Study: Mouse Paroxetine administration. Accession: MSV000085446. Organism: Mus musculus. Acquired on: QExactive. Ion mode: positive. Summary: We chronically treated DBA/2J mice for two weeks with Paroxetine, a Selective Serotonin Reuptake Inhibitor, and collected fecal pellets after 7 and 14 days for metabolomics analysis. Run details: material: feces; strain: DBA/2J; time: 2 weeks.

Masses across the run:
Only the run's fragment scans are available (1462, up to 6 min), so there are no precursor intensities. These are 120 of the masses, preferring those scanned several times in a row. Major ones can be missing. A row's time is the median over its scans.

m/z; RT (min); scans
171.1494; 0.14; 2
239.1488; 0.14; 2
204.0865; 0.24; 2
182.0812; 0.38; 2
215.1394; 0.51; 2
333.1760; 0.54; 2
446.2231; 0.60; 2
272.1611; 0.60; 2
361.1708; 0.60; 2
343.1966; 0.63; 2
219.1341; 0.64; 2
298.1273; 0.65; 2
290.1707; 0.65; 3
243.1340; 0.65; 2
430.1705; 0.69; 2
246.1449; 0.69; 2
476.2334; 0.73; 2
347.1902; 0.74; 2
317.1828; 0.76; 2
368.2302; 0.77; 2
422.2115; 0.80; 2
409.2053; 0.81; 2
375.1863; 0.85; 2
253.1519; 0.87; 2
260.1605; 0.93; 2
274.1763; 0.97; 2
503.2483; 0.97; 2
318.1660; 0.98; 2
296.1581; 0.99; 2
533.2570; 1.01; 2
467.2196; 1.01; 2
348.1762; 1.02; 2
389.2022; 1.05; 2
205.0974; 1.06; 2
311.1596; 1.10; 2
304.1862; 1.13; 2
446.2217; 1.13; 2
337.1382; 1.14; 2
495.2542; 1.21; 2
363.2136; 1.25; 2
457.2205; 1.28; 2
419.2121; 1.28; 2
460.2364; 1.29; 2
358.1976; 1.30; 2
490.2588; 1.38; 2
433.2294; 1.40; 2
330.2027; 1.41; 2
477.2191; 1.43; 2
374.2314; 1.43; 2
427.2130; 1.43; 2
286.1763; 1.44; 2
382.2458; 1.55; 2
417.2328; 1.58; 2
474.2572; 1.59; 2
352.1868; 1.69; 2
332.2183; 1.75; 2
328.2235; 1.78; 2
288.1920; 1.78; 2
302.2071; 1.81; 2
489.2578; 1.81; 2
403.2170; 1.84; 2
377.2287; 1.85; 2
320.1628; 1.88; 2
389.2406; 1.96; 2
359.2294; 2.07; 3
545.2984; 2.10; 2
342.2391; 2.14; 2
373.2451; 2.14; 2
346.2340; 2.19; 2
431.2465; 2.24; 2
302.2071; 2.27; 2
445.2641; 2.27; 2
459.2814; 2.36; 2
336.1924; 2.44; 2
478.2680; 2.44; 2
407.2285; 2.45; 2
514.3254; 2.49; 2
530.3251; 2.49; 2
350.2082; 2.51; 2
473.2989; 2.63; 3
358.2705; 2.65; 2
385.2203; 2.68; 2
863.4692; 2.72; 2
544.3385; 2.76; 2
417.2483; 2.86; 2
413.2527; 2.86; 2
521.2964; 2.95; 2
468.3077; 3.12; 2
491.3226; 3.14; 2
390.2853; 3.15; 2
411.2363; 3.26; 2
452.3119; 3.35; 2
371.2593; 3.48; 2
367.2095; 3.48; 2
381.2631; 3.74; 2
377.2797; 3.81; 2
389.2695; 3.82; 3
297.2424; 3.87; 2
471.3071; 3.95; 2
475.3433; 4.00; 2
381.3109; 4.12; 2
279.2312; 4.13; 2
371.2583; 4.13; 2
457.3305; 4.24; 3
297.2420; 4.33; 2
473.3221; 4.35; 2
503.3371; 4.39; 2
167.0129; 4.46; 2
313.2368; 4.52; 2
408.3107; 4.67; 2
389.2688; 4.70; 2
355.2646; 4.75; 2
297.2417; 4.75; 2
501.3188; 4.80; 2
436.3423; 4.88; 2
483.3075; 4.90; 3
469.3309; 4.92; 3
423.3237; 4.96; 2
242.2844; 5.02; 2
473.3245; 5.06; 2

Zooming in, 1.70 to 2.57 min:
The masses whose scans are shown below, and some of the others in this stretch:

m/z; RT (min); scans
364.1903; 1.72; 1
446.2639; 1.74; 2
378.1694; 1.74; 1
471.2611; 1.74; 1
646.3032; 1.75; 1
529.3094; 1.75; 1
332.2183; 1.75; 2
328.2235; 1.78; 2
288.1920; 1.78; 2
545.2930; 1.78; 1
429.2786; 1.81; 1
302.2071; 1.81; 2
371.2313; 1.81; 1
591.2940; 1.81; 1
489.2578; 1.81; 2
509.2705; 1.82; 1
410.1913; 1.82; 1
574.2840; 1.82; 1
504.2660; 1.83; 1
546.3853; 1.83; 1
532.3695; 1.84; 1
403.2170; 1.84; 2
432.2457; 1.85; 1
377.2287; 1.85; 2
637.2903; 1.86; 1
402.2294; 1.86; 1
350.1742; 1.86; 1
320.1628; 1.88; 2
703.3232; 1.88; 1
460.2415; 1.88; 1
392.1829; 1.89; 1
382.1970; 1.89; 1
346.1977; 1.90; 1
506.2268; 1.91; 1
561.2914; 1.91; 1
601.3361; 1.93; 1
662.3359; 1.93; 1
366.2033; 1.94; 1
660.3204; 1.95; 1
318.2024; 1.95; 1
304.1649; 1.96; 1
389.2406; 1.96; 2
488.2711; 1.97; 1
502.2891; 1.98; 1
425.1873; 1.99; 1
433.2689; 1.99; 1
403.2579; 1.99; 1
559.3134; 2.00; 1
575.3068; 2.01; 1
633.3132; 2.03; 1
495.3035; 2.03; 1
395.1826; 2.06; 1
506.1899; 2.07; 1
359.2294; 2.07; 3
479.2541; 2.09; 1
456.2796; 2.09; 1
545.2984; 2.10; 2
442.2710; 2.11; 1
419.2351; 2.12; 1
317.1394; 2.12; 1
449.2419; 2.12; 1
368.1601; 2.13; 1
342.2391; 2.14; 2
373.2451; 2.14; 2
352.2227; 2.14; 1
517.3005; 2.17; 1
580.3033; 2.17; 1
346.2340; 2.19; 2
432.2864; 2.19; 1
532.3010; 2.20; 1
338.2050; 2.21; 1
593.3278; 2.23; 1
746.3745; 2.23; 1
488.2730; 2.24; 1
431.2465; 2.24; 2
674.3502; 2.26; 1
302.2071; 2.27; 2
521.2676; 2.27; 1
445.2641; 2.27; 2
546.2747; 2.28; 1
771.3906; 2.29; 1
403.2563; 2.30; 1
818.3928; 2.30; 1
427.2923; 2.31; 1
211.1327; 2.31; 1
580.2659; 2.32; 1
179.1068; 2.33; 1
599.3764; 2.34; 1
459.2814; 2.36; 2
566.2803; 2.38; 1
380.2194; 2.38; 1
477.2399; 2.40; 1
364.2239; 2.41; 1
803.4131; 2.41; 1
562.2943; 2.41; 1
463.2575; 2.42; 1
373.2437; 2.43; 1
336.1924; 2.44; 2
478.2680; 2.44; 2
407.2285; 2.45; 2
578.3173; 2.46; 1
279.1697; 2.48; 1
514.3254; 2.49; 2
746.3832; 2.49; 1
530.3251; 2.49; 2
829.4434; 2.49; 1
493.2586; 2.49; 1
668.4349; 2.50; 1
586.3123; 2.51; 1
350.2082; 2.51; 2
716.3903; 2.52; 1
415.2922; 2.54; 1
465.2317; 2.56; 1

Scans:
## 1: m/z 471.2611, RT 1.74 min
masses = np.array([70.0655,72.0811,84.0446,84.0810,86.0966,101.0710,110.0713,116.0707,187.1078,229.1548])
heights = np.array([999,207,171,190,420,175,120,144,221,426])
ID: Low-mass fragments fit 116.0707 C5H10NO2+, 101.0710 C4H9N2O+, 86.0966 C5H12N+, 84.0810 C5H10N+, 84.0446 C4H6NO+, 72.0811 C4H10N+, 70.0655 C4H8N+. Possible markers: 86.0966 (leucine or isoleucine immonium), 84.0810 (lysine or pipecolate immonium), 84.0446 (glutamate or glutamine fragment). No formula scored well. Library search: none.

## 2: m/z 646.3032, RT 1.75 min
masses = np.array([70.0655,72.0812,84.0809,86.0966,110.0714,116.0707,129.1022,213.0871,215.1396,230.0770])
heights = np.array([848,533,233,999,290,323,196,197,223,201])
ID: C26H44N7O12+; most likely C26H43N7O12 as [M+H]+. No structure assigned. Estimated probability 0.87.
Fragment ions:
- m/z 70.0655 C4H8N+
- m/z 72.0812 C4H10N+
- m/z 84.0809 C5H10N+
- m/z 86.0966 C5H12N+
- m/z 110.0714 C5H8N3+
- m/z 116.0707 C5H10NO2+
- m/z 129.1022 C6H13N2O+
- m/z 213.0871 C9H13N2O4+
- m/z 215.1396 C10H19N2O3+
- m/z 230.0770 C8H12N3O5+

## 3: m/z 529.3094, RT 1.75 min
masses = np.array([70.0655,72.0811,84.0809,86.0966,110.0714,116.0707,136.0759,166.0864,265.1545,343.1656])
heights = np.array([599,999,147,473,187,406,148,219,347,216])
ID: Low-mass fragments fit 116.0707 C5H10NO2+, 86.0966 C5H12N+, 84.0809 C5H10N+, 72.0811 C4H10N+, 70.0655 C4H8N+. Possible markers: 86.0966 (leucine or isoleucine immonium), 70.0655 (proline immonium). No formula scored well. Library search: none.

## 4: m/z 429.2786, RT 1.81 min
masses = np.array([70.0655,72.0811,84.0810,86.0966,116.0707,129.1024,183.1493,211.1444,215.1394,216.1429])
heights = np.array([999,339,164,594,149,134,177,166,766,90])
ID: Low-mass fragments fit 116.0707 C5H10NO2+, 86.0966 C5H12N+, 84.0810 C5H10N+, 72.0811 C4H10N+, 70.0655 C4H8N+. Possible markers: 86.0966 (leucine or isoleucine immonium), 84.0810 (lysine or pipecolate immonium), 70.0655 (proline immonium). Ranked ion formulas (unconfirmed): C22H41N2O4S+, score 0.42. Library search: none.

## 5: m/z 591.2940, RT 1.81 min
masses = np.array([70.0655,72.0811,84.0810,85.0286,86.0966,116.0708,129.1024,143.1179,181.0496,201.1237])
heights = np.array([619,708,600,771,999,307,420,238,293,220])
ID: Low-mass fragments fit 116.0708 C5H10NO2+, 86.0966 C5H12N+, 85.0286 C4H5O2+, 84.0810 C5H10N+, 72.0811 C4H10N+, 70.0655 C4H8N+. Possible markers: 86.0966 (leucine or isoleucine immonium), 84.0810 (lysine or pipecolate immonium), 70.0655 (proline immonium). No formula scored well. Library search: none.

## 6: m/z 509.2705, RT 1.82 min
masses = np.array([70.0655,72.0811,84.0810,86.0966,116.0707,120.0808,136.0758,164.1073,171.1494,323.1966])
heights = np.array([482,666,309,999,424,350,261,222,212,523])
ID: Low-mass fragments fit 116.0707 C5H10NO2+, 86.0966 C5H12N+, 84.0810 C5H10N+, 72.0811 C4H10N+, 70.0655 C4H8N+. Possible markers: 86.0966 (leucine or isoleucine immonium), 84.0810 (lysine or pipecolate immonium), 70.0655 (proline immonium). No formula scored well. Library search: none.

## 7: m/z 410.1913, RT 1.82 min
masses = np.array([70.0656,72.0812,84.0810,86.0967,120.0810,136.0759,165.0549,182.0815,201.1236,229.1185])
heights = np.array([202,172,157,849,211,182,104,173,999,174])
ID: [M+H]+ of C19H27N3O7; a weak lead is Asp-Ile-Tyr, CCC(C)C(NC(=O)C(N)CC(=O)O)C(=O)NC(Cc1ccc(O)cc1)C(=O)O or something close to it. Estimated probability 0.52. Likely class: Polypeptides.
Fragment ions:
- m/z 70.0656 C4H8N+
- m/z 72.0812 C4H10N+
- m/z 84.0810 C5H10N+
- m/z 86.0967 C5H12N+
- m/z 136.0759 C8H10NO+
- m/z 165.0549 C9H9O3+
- m/z 182.0815 C9H12NO3+
- m/z 201.1236 C9H17N2O3+
- m/z 229.1185 C10H17N2O4+
Candidates for C19H27N3O7 [M+H]+, with the chance of each:
- Asp-Ile-Tyr, CCC(C)C(NC(=O)C(N)CC(=O)O)C(=O)NC(Cc1ccc(O)cc1)C(=O)O (32%)
- Asp-Leu-Tyr, CC(C)CC(NC(=O)C(N)CC(=O)O)C(=O)NC(Cc1ccc(O)cc1)C(=O)O (8%)
- other (60%)

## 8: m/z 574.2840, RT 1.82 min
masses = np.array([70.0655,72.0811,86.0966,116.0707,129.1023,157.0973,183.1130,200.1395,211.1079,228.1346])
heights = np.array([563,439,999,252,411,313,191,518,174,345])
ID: C23H40N7O10+; most likely C23H39N7O10 as [M+H]+. No structure assigned. Estimated probability 0.78.
Fragment ions:
- m/z 70.0655 C4H8N+
- m/z 72.0811 C4H10N+
- m/z 86.0966 C5H12N+
- m/z 116.0707 C5H10NO2+
- m/z 129.1023 C6H13N2O+
- m/z 157.0973 C7H13N2O2+
- m/z 183.1130 C9H15N2O2+
- m/z 200.1395 C9H18N3O2+
- m/z 211.1079 C10H15N2O3+
- m/z 228.1346 C10H18N3O3+

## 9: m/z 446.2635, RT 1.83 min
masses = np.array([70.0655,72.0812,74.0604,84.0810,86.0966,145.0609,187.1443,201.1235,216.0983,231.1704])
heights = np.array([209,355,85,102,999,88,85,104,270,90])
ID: Tentative composition C19H36N5O7+. This scan alone may not settle the call. Estimated probability 0.77.
Fragment ions:
- m/z 70.0655 C4H8N+
- m/z 72.0812 C4H10N+
- m/z 74.0604 C3H8NO+
- m/z 84.0810 C5H10N+
- m/z 86.0966 C5H12N+
- m/z 145.0609 C5H9N2O3+
- m/z 187.1443 C9H19N2O2+
- m/z 201.1235 C9H17N2O3+
- m/z 216.0983 C8H14N3O4+
- m/z 231.1704 C11H23N2O3+

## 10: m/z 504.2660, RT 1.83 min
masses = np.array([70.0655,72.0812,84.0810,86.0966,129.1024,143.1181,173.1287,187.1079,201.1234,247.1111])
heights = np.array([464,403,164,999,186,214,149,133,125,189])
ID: Tentative composition C21H38N5O9+. This ion alone may not settle the call. Estimated probability 0.56.
Fragment ions:
- m/z 70.0655 C4H8N+
- m/z 72.0812 C4H10N+
- m/z 84.0810 C5H10N+
- m/z 86.0966 C5H12N+
- m/z 129.1024 C6H13N2O+
- m/z 143.1181 C7H15N2O+
- m/z 173.1287 C8H17N2O2+
- m/z 187.1079 C8H15N2O3+
- m/z 201.1234 C9H17N2O3+
- m/z 247.1111 C18H15O+

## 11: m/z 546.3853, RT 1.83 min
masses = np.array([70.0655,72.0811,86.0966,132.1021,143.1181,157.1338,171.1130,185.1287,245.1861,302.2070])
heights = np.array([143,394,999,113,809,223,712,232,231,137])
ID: Low-mass fragments fit 86.0966 C5H12N+, 72.0811 C4H10N+, 70.0655 C4H8N+. Possible markers: 86.0966 (leucine or isoleucine immonium). No formula scored well. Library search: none.

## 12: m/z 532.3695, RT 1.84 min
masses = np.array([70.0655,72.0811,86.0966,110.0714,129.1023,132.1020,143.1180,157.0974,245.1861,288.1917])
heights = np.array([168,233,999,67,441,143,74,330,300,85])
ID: Low-mass fragments fit 86.0966 C5H12N+, 72.0811 C4H10N+, 70.0655 C4H8N+. Possible markers: 86.0966 (leucine or isoleucine immonium), 70.0655 (proline immonium). No formula scored well. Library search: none.

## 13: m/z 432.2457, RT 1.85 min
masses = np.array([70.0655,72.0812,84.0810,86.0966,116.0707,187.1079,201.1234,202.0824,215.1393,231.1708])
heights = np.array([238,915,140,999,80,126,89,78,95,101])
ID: C18H34N5O7+; most likely C18H33N5O7 as [M+H]+. No structure assigned. Estimated probability 0.78.
Fragment ions:
- m/z 70.0655 C4H8N+
- m/z 72.0812 C4H10N+
- m/z 84.0810 C5H10N+
- m/z 86.0966 C5H12N+
- m/z 116.0707 C5H10NO2+
- m/z 187.1079 C8H15N2O3+
- m/z 201.1234 C9H17N2O3+
- m/z 202.0824 C7H12N3O4+
- m/z 215.1393 C10H19N2O3+
- m/z 231.1708 C11H23N2O3+

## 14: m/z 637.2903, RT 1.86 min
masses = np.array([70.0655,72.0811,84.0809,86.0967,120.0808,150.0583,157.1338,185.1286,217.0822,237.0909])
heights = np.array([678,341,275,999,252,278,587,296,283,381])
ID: Low-mass fragments fit 86.0967 C5H12N+, 84.0809 C5H10N+, 72.0811 C4H10N+, 70.0655 C4H8N+. Possible markers: 86.0967 (leucine or isoleucine immonium), 84.0809 (lysine or pipecolate immonium), 70.0655 (proline immonium). No formula scored well. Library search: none.

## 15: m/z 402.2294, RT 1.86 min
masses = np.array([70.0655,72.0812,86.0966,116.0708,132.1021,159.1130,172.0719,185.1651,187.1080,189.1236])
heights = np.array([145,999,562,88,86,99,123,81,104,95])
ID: Low-mass fragments fit 116.0708 C5H10NO2+, 86.0966 C5H12N+, 72.0812 C4H10N+, 70.0655 C4H8N+. Possible markers: 86.0966 (leucine or isoleucine immonium). No formula scored well. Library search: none.

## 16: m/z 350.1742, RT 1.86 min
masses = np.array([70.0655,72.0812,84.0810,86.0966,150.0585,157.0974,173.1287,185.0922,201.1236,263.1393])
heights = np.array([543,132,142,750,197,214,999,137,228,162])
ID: C14H28N3O5S+; most likely C14H27N3O5S as [M+H]+. No structure assigned. Estimated probability 0.99. Likely class: Carboxylic acids and derivatives.
Fragment ions:
- m/z 70.0655 C4H8N+
- m/z 72.0812 C4H10N+
- m/z 84.0810 C5H10N+
- m/z 86.0966 C5H12N+
- m/z 150.0585 C5H12NO2S+
- m/z 157.0974 C7H13N2O2+
- m/z 173.1287 C8H17N2O2+
- m/z 185.0922 C8H13N2O3+
- m/z 201.1236 C9H17N2O3+
- m/z 263.1393 C14H19N2O3+

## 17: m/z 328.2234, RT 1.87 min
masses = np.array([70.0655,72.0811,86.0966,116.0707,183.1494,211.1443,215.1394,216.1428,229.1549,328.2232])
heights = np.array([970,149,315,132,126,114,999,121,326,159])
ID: C16H30N3O4+; most likely C16H29N3O4 as [M+H]+. No structure assigned. Estimated probability 1.00. Likely class: Carboxylic acids and derivatives.
Fragment ions:
- m/z 70.0655 C4H8N+
- m/z 72.0811 C4H10N+
- m/z 86.0966 C5H12N+
- m/z 116.0707 C5H10NO2+
- m/z 183.1494 C10H19N2O+
- m/z 211.1443 C11H19N2O2+
- m/z 215.1394 C10H19N2O3+
- m/z 229.1549 C11H21N2O3+
- m/z 328.2232 C16H30N3O4+ (precursor)
Candidates for C16H29N3O4 [M+H]+, with the chance of each:
- Ile-Pro-Val, CCC(C)C(N)C(=O)N1CCCC1C(=O)NC(C(=O)O)C(C)C (28%)
- Leu-Pro-Val, CC(C)CC(N)C(=O)N1CCCC1C(=O)NC(C(=O)O)C(C)C (10%)
- CCC(C)C(NC(=O)C1CCCN1C(=O)C(N)C(C)C)C(=O)O (3%)
- other (59%)

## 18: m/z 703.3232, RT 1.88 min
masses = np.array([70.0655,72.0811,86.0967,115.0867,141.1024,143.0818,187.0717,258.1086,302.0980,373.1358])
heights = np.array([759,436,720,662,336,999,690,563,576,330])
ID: Ranked ion formulas (unconfirmed): C27H51N4O17+, score 0.53. If C27H51N4O17+: peaks explained: 258.1086 C10H16N3O5+, 187.0717 C7H11N2O4+, 143.0818 C6H11N2O2+, 141.1024 C7H13N2O+, 115.0867 C5H11N2O+, 86.0967 C5H12N+, 72.0811 C4H10N+, 70.0655 C4H8N+. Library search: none.

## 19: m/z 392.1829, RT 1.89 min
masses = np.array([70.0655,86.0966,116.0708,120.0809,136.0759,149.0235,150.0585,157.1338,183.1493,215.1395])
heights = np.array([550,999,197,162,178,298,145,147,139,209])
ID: Elutes with scan 7, and together they fit one molecule, C19H27N3O7, as [M+H]+ there and [M+H-H2O]+ here. From this scan alone: Tentative composition C16H30N3O6S+. Estimated probability 0.78.
Fragment ions:
- m/z 70.0655 C4H8N+
- m/z 86.0966 C5H12N+
- m/z 116.0708 C5H10NO2+
- m/z 136.0759 C8H10NO+
- m/z 149.0235 C8H5O3+
- m/z 150.0585 C5H12NO2S+
- m/z 157.1338 C8H17N2O+
- m/z 183.1493 C10H19N2O+
- m/z 215.1395 C10H19N2O3+

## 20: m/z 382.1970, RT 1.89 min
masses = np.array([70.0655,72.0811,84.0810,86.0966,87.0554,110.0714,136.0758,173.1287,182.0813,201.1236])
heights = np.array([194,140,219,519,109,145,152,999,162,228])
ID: C18H28N3O6+; most likely C18H27N3O6 as [M+H]+. No structure assigned. Estimated probability 0.99. Likely class: Polypeptides.
Fragment ions:
- m/z 70.0655 C4H8N+
- m/z 72.0811 C4H10N+
- m/z 84.0810 C5H10N+
- m/z 86.0966 C5H12N+
- m/z 87.0554 C3H7N2O+
- m/z 110.0714 C5H8N3+
- m/z 136.0758 C8H10NO+
- m/z 173.1287 C8H17N2O2+
- m/z 182.0813 C9H12NO3+
- m/z 201.1236 C9H17N2O3+

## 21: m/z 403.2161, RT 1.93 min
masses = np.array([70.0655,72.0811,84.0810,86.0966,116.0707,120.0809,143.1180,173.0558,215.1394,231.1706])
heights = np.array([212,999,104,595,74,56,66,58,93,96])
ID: C17H31N4O7+; most likely C17H30N4O7 as [M+H]+. No structure assigned. This scan alone may not settle the call. Estimated probability 0.84.
Fragment ions:
- m/z 70.0655 C4H8N+
- m/z 72.0811 C4H10N+
- m/z 84.0810 C5H10N+
- m/z 86.0966 C5H12N+
- m/z 116.0707 C5H10NO2+
- m/z 143.1180 C7H15N2O+
- m/z 173.0558 C6H9N2O4+
- m/z 215.1394 C10H19N2O3+
- m/z 231.1706 C11H23N2O3+

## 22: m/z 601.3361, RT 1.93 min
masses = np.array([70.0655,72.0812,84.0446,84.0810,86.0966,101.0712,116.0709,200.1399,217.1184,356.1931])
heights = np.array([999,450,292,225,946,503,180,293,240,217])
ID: Low-mass fragments fit 116.0709 C5H10NO2+, 101.0712 C4H9N2O+, 86.0966 C5H12N+, 84.0810 C5H10N+, 84.0446 C4H6NO+, 72.0812 C4H10N+, 70.0655 C4H8N+. Possible markers: 86.0966 (leucine or isoleucine immonium), 84.0810 (lysine or pipecolate immonium), 84.0446 (glutamate or glutamine fragment). No formula scored well. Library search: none.

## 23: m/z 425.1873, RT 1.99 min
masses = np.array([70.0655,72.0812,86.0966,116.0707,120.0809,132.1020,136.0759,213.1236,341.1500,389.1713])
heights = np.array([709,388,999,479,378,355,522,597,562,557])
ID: Low-mass fragments fit 116.0707 C5H10NO2+, 86.0966 C5H12N+, 72.0812 C4H10N+, 70.0655 C4H8N+. Possible markers: 86.0966 (leucine or isoleucine immonium), 70.0655 (proline immonium). Ranked ion formulas (unconfirmed): C24H26FN2O4+, score 0.11. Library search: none.

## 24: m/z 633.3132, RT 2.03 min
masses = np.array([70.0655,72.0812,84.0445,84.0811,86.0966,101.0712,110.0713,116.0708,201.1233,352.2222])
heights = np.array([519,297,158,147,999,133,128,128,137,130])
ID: Low-mass fragments fit 116.0708 C5H10NO2+, 101.0712 C4H9N2O+, 86.0966 C5H12N+, 84.0811 C5H10N+, 84.0445 C4H6NO+, 72.0812 C4H10N+, 70.0655 C4H8N+. Possible markers: 86.0966 (leucine or isoleucine immonium), 84.0445 (glutamate or glutamine fragment), 70.0655 (proline immonium). No formula scored well. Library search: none.

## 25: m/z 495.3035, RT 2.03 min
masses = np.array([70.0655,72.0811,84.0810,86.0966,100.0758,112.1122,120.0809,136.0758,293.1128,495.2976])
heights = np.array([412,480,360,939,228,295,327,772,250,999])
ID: Low-mass fragments fit 112.1122 C7H14N+, 86.0966 C5H12N+, 84.0810 C5H10N+, 72.0811 C4H10N+, 70.0655 C4H8N+. Possible markers: 86.0966 (leucine or isoleucine immonium), 84.0810 (lysine or pipecolate immonium), 70.0655 (proline immonium). No formula scored well. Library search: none.

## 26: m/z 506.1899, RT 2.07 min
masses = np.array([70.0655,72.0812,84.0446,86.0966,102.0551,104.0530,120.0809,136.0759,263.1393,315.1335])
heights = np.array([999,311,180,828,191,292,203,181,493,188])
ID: Low-mass fragments fit 102.0551 C4H8NO2+, 86.0966 C5H12N+, 84.0446 C4H6NO+, 72.0812 C4H10N+, 70.0655 C4H8N+. Possible markers: 86.0966 (leucine or isoleucine immonium), 84.0446 (glutamate or glutamine fragment), 70.0655 (proline immonium). No formula scored well. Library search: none.

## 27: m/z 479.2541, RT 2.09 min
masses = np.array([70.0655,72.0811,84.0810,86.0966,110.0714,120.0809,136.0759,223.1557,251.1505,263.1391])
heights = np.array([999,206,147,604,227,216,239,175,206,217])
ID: Low-mass fragments fit 86.0966 C5H12N+, 84.0810 C5H10N+, 72.0811 C4H10N+, 70.0655 C4H8N+. Possible markers: 86.0966 (leucine or isoleucine immonium), 70.0655 (proline immonium). Ranked ion formulas (unconfirmed): C28H35N2O5+, score 0.47. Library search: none.

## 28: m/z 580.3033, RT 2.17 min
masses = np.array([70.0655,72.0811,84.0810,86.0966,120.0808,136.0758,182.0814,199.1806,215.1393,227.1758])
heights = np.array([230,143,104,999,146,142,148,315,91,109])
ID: Low-mass fragments fit 86.0966 C5H12N+, 84.0810 C5H10N+, 72.0811 C4H10N+, 70.0655 C4H8N+. Possible markers: 86.0966 (leucine or isoleucine immonium), 70.0655 (proline immonium). No formula scored well. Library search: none.

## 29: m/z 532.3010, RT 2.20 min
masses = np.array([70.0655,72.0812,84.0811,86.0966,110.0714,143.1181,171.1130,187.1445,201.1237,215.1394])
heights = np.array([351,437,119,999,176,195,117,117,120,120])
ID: Tentative composition C23H42N5O9+. This scan alone may not settle the call. Estimated probability 0.61.
Fragment ions:
- m/z 70.0655 C4H8N+
- m/z 72.0812 C4H10N+
- m/z 84.0811 C5H10N+
- m/z 86.0966 C5H12N+
- m/z 110.0714 C5H8N3+
- m/z 143.1181 C7H15N2O+
- m/z 171.1130 C8H15N2O2+
- m/z 187.1445 C9H19N2O2+
- m/z 201.1237 C9H17N2O3+
- m/z 215.1394 C10H19N2O3+

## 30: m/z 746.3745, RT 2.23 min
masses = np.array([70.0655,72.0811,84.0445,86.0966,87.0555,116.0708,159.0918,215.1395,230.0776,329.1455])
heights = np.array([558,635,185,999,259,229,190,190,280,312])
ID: Low-mass fragments fit 159.0918 C10H11N2+, 116.0708 C5H10NO2+, 87.0555 C3H7N2O+, 86.0966 C5H12N+, 84.0445 C4H6NO+, 72.0811 C4H10N+, 70.0655 C4H8N+. Possible markers: 159.0918 (tryptophan immonium), 84.0445 (glutamate or glutamine fragment), 70.0655 (proline immonium). No formula scored well. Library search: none.

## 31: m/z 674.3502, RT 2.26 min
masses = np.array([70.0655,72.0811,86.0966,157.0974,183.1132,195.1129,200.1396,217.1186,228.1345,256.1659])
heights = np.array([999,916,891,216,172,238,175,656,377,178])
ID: Low-mass fragments fit 86.0966 C5H12N+, 72.0811 C4H10N+, 70.0655 C4H8N+. Possible markers: 86.0966 (leucine or isoleucine immonium), 70.0655 (proline immonium). No formula scored well. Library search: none.

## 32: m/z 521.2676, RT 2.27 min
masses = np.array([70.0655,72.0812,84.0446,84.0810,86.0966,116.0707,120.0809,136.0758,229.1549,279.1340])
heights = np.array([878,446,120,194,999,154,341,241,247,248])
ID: Low-mass fragments fit 116.0707 C5H10NO2+, 86.0966 C5H12N+, 84.0810 C5H10N+, 84.0446 C4H6NO+, 72.0812 C4H10N+, 70.0655 C4H8N+. Possible markers: 86.0966 (leucine or isoleucine immonium), 84.0810 (lysine or pipecolate immonium), 70.0655 (proline immonium). Ranked ion formulas (unconfirmed): C27H41N2O6S+, score 0.25. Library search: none.

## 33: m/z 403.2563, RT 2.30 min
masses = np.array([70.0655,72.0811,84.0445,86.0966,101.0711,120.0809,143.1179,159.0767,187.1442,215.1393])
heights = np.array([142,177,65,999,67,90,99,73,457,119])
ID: C18H35N4O6+; most likely C18H34N4O6 as [M+H]+. No structure assigned. Estimated probability 0.89.
Fragment ions:
- m/z 70.0655 C4H8N+
- m/z 72.0811 C4H10N+
- m/z 84.0445 C4H6NO+
- m/z 86.0966 C5H12N+
- m/z 101.0711 C4H9N2O+
- m/z 143.1179 C7H15N2O+
- m/z 159.0767 C6H11N2O3+
- m/z 187.1442 C9H19N2O2+
- m/z 215.1393 C10H19N2O3+

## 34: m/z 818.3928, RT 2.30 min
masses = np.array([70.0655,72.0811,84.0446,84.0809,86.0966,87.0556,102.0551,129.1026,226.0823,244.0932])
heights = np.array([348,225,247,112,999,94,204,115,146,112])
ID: Low-mass fragments fit 129.1026 C6H13N2O+, 102.0551 C4H8NO2+, 87.0556 C3H7N2O+, 86.0966 C5H12N+, 84.0809 C5H10N+, 84.0446 C4H6NO+, 72.0811 C4H10N+, 70.0655 C4H8N+. Possible markers: 86.0966 (leucine or isoleucine immonium), 84.0446 (glutamate or glutamine fragment), 70.0655 (proline immonium). No formula scored well. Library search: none.

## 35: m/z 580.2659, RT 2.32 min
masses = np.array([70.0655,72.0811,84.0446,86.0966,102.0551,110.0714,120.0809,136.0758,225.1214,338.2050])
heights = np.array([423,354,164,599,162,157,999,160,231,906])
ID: Low-mass fragments fit 102.0551 C4H8NO2+, 86.0966 C5H12N+, 84.0446 C4H6NO+, 72.0811 C4H10N+, 70.0655 C4H8N+. Possible markers: 86.0966 (leucine or isoleucine immonium), 84.0446 (glutamate or glutamine fragment), 70.0655 (proline immonium). No formula scored well. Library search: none.

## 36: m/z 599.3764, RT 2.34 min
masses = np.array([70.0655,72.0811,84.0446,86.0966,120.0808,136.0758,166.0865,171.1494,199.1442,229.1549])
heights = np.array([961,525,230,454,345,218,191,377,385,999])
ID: C28H51N6O8+; most likely C28H50N6O8 as [M+H]+. No structure assigned. Estimated probability 0.79.
Fragment ions:
- m/z 70.0655 C4H8N+
- m/z 72.0811 C4H10N+
- m/z 84.0446 C4H6NO+
- m/z 86.0966 C5H12N+
- m/z 136.0758 C8H10NO+
- m/z 166.0865 C9H12NO2+
- m/z 171.1494 C9H19N2O+
- m/z 199.1442 C10H19N2O2+
- m/z 229.1549 C11H21N2O3+

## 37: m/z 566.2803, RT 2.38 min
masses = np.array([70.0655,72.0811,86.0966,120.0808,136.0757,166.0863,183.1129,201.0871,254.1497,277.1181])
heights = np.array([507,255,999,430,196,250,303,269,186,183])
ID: Low-mass fragments fit 86.0966 C5H12N+, 72.0811 C4H10N+, 70.0655 C4H8N+. Possible markers: 86.0966 (leucine or isoleucine immonium), 70.0655 (proline immonium). No formula scored well. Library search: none.

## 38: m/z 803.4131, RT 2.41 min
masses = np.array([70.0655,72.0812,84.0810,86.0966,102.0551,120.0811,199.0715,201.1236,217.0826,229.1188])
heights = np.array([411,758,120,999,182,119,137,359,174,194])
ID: Low-mass fragments fit 102.0551 C4H8NO2+, 86.0966 C5H12N+, 84.0810 C5H10N+, 72.0812 C4H10N+, 70.0655 C4H8N+. Possible markers: 86.0966 (leucine or isoleucine immonium), 70.0655 (proline immonium). No formula scored well. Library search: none.

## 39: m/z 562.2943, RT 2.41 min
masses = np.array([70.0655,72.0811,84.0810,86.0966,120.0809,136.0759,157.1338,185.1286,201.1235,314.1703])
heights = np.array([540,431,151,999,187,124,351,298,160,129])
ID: Low-mass fragments fit 86.0966 C5H12N+, 84.0810 C5H10N+, 72.0811 C4H10N+, 70.0655 C4H8N+. Possible markers: 86.0966 (leucine or isoleucine immonium), 84.0810 (lysine or pipecolate immonium), 70.0655 (proline immonium). No formula scored well. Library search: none.

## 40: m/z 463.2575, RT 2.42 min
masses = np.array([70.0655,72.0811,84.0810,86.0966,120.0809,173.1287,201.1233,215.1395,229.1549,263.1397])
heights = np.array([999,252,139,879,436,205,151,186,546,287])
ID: C23H35N4O6+; most likely C23H34N4O6 as [M+H]+. No structure assigned. Estimated probability 0.78.
Fragment ions:
- m/z 70.0655 C4H8N+
- m/z 72.0811 C4H10N+
- m/z 84.0810 C5H10N+
- m/z 86.0966 C5H12N+
- m/z 173.1287 C8H17N2O2+
- m/z 201.1233 C9H17N2O3+
- m/z 215.1395 C10H19N2O3+
- m/z 229.1549 C11H21N2O3+
- m/z 263.1397 C14H19N2O3+

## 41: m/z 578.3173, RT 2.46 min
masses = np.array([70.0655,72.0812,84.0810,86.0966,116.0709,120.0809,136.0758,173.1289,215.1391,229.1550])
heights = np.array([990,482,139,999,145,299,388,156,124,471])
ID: Low-mass fragments fit 116.0709 C5H10NO2+, 86.0966 C5H12N+, 84.0810 C5H10N+, 72.0812 C4H10N+, 70.0655 C4H8N+. Possible markers: 86.0966 (leucine or isoleucine immonium), 70.0655 (proline immonium). No formula scored well. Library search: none.

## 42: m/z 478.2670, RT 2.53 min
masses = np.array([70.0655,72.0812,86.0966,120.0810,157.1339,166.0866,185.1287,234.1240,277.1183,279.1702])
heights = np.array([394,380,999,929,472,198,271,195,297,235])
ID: C23H36N5O6+; most likely C23H35N5O6 as [M+H]+. No structure assigned. Estimated probability 0.88. Likely class: Polypeptides. This scan alone may not settle the call.
Fragment ions:
- m/z 70.0655 C4H8N+
- m/z 72.0812 C4H10N+
- m/z 86.0966 C5H12N+
- m/z 157.1339 C8H17N2O+
- m/z 166.0866 C9H12NO2+
- m/z 185.1287 C9H17N2O2+
- m/z 234.1240 C12H16N3O2+
- m/z 277.1183 C14H17N2O4+
- m/z 279.1702 C15H23N2O3+
Candidates for C23H35N5O6 [M+H]+, with the chance of each:
- CC(C)C(NC(=O)C(NC(=O)C(Cc1ccccc1)NC(=O)C(N)CC(N)=O)C(C)C)C(=O)O (in silico) (17%)
- other (83%)

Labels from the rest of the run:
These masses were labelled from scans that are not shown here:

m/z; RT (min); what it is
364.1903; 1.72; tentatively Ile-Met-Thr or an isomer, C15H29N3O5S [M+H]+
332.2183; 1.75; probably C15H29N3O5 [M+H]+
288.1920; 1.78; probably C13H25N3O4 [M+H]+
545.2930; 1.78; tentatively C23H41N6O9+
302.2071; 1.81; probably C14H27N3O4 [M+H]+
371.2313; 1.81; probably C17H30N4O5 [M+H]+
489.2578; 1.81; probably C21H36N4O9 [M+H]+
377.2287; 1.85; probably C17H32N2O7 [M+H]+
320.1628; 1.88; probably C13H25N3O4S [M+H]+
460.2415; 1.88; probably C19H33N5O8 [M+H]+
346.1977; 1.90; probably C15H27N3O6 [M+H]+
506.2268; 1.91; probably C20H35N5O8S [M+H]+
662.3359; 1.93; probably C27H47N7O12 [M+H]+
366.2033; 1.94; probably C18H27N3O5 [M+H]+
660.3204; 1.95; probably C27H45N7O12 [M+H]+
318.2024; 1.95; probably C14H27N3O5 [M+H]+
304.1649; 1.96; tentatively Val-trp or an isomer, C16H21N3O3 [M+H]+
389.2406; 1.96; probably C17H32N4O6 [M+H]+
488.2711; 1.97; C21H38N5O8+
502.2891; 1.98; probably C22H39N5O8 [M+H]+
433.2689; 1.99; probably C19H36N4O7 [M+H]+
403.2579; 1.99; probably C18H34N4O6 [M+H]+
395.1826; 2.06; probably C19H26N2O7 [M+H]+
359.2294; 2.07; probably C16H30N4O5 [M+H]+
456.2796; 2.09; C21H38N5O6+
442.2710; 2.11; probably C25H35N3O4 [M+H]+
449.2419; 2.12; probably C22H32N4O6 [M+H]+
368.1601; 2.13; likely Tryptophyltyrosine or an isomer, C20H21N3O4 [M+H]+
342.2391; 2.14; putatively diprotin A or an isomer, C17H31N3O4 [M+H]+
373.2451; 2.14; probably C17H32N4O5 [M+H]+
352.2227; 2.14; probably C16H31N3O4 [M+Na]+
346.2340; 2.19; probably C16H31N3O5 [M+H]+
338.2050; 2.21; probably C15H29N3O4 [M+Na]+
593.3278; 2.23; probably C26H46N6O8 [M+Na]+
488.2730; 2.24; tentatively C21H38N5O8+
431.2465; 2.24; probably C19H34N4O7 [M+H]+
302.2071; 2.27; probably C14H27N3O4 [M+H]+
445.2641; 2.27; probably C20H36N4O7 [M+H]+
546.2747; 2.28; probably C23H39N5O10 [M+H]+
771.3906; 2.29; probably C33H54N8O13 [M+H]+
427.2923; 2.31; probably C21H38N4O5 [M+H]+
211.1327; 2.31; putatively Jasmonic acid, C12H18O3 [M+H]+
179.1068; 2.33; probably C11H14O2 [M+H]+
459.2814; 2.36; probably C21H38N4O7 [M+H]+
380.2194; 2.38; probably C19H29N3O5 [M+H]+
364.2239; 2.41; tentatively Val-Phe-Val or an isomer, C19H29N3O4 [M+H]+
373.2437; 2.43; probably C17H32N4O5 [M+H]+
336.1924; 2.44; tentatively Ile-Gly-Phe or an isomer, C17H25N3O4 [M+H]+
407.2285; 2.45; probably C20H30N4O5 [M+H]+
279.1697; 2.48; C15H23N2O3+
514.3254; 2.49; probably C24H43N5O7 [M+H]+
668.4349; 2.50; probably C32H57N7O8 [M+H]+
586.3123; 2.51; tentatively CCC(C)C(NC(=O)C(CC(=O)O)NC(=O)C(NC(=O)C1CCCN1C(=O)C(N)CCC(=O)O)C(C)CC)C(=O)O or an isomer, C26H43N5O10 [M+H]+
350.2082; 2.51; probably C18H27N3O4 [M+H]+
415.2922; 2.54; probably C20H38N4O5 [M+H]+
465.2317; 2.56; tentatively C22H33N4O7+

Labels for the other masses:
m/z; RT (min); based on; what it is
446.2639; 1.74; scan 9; tentatively C19H36N5O7+
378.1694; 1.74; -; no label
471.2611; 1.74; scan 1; no label
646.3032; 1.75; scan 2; probably C26H43N7O12 [M+H]+
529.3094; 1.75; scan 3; no label
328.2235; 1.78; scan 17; probably C16H29N3O4 [M+H]+
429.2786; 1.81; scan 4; no label
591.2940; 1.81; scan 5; no label
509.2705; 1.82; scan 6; no label
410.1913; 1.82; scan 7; tentatively Asp-Ile-Tyr or an isomer, C19H27N3O7 [M+H]+
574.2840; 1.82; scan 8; probably C23H39N7O10 [M+H]+
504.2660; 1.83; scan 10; tentatively C21H38N5O9+
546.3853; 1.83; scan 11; no label
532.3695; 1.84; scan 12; no label
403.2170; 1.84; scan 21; probably C17H30N4O7 [M+H]+
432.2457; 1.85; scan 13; probably C18H33N5O7 [M+H]+
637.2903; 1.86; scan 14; no label
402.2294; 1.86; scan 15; no label
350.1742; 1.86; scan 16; probably C14H27N3O5S [M+H]+
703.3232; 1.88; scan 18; no label
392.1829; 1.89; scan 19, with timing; tentatively C16H30N3O6S+, though it may just be [M+H-H2O]+ of the molecule that gives 410.1913 (tentatively Asp-Ile-Tyr or an isomer)
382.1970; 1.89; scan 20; probably C18H27N3O6 [M+H]+
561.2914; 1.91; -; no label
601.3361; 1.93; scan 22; no label
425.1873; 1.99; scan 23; no label
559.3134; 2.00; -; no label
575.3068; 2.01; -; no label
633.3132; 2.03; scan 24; no label
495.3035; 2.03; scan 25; no label
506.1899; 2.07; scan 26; no label
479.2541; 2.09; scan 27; no label
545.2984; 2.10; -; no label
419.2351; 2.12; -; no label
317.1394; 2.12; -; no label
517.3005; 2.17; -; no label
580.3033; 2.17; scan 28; no label
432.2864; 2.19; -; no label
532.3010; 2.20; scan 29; tentatively C23H42N5O9+
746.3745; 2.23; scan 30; no label
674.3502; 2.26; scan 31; no label
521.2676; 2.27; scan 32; no label
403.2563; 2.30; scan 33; probably C18H34N4O6 [M+H]+
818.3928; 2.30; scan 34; no label
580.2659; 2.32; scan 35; no label
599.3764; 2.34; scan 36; probably C28H50N6O8 [M+H]+
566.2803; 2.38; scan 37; no label
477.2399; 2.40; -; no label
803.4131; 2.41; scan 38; no label
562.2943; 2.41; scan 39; no label
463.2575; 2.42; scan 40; probably C23H34N4O6 [M+H]+
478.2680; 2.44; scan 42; probably C23H35N5O6 [M+H]+
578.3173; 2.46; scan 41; no label
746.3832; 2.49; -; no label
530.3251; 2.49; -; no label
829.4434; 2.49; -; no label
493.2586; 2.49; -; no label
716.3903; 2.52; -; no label